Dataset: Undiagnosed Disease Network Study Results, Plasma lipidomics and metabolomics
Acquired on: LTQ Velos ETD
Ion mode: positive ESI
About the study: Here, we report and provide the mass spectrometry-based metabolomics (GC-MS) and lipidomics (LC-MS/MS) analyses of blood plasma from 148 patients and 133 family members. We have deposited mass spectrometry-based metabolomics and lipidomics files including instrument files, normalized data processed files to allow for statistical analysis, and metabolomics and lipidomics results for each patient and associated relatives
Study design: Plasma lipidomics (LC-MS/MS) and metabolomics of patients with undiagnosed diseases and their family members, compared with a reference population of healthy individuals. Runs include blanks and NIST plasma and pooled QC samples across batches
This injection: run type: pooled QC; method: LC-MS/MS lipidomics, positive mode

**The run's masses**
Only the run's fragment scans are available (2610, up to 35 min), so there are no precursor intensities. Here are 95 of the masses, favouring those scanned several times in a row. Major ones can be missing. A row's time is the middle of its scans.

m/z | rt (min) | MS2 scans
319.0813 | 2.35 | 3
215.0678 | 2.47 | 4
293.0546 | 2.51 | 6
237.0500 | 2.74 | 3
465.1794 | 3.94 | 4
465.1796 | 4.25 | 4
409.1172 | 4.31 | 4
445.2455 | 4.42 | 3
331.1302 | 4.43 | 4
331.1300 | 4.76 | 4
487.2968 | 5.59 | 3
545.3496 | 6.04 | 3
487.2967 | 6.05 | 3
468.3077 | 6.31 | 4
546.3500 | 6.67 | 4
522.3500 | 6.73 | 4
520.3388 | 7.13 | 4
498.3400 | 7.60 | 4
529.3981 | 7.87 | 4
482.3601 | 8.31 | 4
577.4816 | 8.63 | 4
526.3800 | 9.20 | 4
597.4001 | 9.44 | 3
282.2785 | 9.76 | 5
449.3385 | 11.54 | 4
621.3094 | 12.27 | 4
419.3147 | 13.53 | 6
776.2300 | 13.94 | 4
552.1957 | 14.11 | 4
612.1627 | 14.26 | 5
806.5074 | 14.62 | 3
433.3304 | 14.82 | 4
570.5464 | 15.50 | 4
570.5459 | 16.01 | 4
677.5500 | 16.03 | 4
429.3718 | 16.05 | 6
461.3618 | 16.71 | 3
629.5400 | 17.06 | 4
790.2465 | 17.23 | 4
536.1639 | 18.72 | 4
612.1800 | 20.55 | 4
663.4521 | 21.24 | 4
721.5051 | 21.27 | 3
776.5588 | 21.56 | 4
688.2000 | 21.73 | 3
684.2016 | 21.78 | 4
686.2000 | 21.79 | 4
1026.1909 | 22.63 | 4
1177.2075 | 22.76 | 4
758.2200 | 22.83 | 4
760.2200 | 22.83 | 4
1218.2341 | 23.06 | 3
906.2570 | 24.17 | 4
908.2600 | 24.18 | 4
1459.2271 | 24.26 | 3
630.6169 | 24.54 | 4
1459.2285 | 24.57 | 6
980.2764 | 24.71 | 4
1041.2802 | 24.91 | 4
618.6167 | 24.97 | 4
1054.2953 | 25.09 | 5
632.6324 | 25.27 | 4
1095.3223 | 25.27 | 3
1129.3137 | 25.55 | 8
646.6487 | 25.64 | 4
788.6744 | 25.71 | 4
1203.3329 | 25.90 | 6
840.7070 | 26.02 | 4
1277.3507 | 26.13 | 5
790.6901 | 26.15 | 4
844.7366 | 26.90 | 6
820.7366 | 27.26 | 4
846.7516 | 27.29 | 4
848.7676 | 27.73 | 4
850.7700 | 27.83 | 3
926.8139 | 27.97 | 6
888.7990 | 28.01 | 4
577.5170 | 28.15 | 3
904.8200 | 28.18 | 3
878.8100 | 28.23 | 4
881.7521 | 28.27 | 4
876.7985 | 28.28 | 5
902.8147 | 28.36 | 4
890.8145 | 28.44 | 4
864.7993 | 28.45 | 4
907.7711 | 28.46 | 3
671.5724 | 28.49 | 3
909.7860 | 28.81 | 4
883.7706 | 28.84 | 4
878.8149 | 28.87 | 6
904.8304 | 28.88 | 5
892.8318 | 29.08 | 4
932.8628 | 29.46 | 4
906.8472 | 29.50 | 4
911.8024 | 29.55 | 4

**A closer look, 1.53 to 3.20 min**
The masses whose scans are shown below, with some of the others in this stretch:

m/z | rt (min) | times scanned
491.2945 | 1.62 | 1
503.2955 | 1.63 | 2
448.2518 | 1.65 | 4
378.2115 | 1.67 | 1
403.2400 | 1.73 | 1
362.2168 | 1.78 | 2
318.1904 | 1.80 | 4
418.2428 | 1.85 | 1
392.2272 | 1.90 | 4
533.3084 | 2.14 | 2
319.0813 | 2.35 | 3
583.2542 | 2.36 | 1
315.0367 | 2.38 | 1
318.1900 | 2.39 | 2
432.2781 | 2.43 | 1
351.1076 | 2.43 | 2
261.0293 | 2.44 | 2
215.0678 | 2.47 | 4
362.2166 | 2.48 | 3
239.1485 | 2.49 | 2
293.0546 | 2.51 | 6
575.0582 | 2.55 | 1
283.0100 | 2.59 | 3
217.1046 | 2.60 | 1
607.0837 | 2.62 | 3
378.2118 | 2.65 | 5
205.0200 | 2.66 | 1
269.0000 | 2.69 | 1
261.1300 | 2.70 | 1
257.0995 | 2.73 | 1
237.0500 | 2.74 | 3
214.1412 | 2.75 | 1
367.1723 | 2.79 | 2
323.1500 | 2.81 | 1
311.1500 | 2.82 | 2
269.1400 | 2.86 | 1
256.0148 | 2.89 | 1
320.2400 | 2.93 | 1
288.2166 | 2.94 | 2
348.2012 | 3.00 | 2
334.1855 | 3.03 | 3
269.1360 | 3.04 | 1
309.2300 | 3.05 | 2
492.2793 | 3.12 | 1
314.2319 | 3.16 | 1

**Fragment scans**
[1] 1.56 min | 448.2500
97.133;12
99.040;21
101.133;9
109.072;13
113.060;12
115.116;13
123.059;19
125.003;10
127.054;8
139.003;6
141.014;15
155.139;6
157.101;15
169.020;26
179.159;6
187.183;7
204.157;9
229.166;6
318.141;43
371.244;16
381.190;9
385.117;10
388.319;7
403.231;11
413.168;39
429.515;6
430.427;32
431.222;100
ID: Fragments with one fitting formula: 157.101 C12H13+, 127.054 C10H7+, 113.060 C6H9O2+, 101.133 C7H17+. No formula scored well. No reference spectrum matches.

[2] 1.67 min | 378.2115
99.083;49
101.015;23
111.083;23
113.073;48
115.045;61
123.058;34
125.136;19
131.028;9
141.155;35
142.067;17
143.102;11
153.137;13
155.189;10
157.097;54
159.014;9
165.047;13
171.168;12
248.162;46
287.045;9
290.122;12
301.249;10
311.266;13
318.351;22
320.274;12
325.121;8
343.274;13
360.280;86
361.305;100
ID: Tentative composition C17H32NO8+. This scan alone may not settle the call. Much of the strong signal is not assigned to this ion.

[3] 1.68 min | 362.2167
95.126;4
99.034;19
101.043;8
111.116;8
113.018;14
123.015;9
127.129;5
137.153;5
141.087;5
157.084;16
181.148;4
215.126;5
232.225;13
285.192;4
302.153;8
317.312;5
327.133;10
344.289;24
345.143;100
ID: Ion formula C17H32NO7+; adduct and structure open. This scan alone may not settle the call. Much of the strong signal is not assigned to this ion.

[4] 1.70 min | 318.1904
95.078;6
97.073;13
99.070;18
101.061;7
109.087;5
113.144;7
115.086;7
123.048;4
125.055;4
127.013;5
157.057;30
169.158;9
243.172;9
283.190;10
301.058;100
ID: Ion formula C15H28NO6+; adduct and structure open. This scan alone may not settle the call. Much of the strong signal is not assigned to this ion.

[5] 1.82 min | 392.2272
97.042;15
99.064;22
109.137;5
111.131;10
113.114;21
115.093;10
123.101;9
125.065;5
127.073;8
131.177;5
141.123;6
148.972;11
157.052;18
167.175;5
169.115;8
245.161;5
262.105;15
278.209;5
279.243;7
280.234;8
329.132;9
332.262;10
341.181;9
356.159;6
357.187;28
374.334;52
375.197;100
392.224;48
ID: Tentative composition C19H30N5O4+. This scan alone may not settle the call.

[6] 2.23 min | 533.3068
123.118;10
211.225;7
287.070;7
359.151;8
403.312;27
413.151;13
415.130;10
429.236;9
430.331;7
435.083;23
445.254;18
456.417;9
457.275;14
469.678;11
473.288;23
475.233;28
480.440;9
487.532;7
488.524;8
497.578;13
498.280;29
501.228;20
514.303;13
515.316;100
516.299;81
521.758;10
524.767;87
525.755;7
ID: Tentative composition C30H45O8+. This scan alone may not settle the call. Much of the strong signal is not assigned to this ion.

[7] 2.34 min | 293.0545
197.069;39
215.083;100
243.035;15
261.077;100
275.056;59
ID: Likely inorganic or metal-containing ion. This scan alone may not settle the call. Estimated probability 0.78.

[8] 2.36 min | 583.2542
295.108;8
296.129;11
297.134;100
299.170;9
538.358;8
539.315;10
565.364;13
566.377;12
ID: Tentative composition C33H35N4O6+. Estimated probability 0.72.
Peak formulas, by exact mass: m/z 295.108 C17H15N2O3+ | m/z 296.129 C21H16N2+• | m/z 297.134 C16H17N4O2+ | m/z 299.170 C13H23N4O4+

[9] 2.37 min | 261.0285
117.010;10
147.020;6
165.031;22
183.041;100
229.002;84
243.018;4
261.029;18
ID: Likely metal adduct ion. Estimated probability 0.72.

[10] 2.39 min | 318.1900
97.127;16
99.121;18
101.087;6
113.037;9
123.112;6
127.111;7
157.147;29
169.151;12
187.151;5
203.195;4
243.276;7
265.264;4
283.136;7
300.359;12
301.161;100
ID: Ion formula C15H28NO6+; adduct and structure open. This scan alone may not settle the call.

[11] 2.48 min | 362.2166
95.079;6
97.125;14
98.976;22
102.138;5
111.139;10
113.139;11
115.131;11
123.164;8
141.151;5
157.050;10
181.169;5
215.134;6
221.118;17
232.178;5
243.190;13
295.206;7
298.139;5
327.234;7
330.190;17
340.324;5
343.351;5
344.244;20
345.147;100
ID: Ion formula C17H32NO7+; adduct and structure open. This scan alone may not settle the call. Much of the strong signal is not assigned to this ion.

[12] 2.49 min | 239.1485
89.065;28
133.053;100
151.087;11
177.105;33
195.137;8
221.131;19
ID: Ion formula C10H23O6+; adduct and structure open. This scan alone may not settle the call. Much of the strong signal is not assigned to this ion.

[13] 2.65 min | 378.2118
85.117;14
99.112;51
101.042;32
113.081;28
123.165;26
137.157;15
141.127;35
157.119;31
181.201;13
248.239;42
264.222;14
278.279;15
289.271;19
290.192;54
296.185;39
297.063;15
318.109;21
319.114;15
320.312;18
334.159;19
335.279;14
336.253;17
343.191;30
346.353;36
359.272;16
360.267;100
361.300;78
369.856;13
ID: Tentative composition C17H32NO8+. Another ion of the same compound would help confirm this.

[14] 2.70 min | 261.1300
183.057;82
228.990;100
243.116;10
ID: Ion formula C10H22NaO6+; adduct and structure open. Another ion of the same compound would help confirm this. Much of the strong signal is not assigned to this ion.

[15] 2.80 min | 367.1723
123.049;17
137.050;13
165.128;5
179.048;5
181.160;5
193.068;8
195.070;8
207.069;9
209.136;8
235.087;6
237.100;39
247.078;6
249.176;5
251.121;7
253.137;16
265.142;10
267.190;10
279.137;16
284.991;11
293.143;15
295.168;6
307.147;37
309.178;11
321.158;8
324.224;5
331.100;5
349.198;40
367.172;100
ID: Tentative composition C17H28NaO7+. This scan alone may not settle the call. Much of the strong signal is not assigned to this ion.

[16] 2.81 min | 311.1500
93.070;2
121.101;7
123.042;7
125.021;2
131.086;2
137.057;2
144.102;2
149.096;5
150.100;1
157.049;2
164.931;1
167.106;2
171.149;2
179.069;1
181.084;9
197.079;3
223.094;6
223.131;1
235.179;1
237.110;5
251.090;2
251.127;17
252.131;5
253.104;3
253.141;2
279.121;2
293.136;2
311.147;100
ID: Fragments with one fitting formula: 149.096 C10H13O+, 144.102 C7H14NO2+, 131.086 C10H11+, 121.101 C9H13+, 93.070 C7H9+. No formula scored well. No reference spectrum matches.

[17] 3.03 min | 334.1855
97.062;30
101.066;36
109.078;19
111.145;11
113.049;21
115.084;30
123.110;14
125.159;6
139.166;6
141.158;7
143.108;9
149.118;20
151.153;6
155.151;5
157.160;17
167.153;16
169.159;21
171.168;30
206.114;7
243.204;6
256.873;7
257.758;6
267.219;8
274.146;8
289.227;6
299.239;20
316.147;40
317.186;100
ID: Ion formula C15H28NO7+; adduct and structure open. This scan alone may not settle the call.

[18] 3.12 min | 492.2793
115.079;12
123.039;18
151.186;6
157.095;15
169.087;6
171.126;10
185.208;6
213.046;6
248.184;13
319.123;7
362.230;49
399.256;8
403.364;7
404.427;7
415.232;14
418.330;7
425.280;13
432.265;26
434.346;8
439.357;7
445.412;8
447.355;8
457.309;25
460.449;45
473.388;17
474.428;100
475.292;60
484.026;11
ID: Ion formula C23H42NO10+; adduct and structure open. This scan alone may not settle the call. Much of the strong signal is not assigned to this ion.

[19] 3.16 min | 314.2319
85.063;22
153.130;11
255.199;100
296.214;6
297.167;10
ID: Ion formula C17H32NO4+; adduct and structure open. This scan alone may not settle the call.

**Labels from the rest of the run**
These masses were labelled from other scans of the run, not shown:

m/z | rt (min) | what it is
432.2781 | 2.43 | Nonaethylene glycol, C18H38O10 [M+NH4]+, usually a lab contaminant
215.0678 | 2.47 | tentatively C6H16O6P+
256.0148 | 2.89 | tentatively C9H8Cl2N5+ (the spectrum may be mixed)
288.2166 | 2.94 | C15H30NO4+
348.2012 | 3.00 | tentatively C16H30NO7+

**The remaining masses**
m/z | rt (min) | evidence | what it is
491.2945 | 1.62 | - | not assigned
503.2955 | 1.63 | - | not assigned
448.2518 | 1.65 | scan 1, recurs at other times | not assigned (perhaps background, or a peak's tail)
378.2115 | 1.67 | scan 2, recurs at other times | tentatively C17H32NO8+ (the spectrum may be mixed) (perhaps background, or a peak's tail)
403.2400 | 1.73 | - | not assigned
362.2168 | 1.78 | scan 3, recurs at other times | probably C17H32NO7+ (the spectrum may be mixed) (perhaps background, or a peak's tail)
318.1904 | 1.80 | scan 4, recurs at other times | probably C15H28NO6+ (the spectrum may be mixed) (perhaps background, or a peak's tail)
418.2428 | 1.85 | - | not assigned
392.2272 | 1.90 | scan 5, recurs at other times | tentatively C19H30N5O4+ (perhaps background, or a peak's tail)
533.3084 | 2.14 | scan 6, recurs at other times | tentatively C30H45O8+ (the spectrum may be mixed) (perhaps background, or a peak's tail)
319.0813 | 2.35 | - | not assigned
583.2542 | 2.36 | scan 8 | tentatively C33H35N4O6+
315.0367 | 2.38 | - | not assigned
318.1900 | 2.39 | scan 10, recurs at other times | probably C15H28NO6+ (perhaps background, or a peak's tail)
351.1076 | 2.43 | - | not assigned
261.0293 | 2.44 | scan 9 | probably a metal adduct ion
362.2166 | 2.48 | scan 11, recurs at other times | probably C17H32NO7+ (the spectrum may be mixed) (perhaps background, or a peak's tail)
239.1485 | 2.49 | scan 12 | probably C10H23O6+ (the spectrum may be mixed)
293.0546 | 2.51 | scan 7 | probably an inorganic or metal-containing ion
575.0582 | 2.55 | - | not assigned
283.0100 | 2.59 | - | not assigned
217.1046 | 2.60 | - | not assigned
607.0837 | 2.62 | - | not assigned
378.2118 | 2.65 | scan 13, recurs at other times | tentatively C17H32NO8+ (perhaps background, or a peak's tail)
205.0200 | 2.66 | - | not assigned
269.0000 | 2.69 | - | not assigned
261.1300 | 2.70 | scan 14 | probably C10H22NaO6+ (the spectrum may be mixed)
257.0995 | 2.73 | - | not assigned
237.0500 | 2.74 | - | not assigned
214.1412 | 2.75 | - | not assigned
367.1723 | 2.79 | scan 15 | tentatively C17H28NaO7+ (the spectrum may be mixed)
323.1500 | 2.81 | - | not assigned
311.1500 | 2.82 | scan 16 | not assigned
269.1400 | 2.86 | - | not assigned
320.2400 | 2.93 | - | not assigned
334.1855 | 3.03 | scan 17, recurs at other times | probably C15H28NO7+ (perhaps background, or a peak's tail)
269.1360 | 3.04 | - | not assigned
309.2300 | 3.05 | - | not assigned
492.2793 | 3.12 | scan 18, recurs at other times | probably C23H42NO10+ (the spectrum may be mixed) (perhaps background, or a peak's tail)
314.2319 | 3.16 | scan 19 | probably C17H32NO4+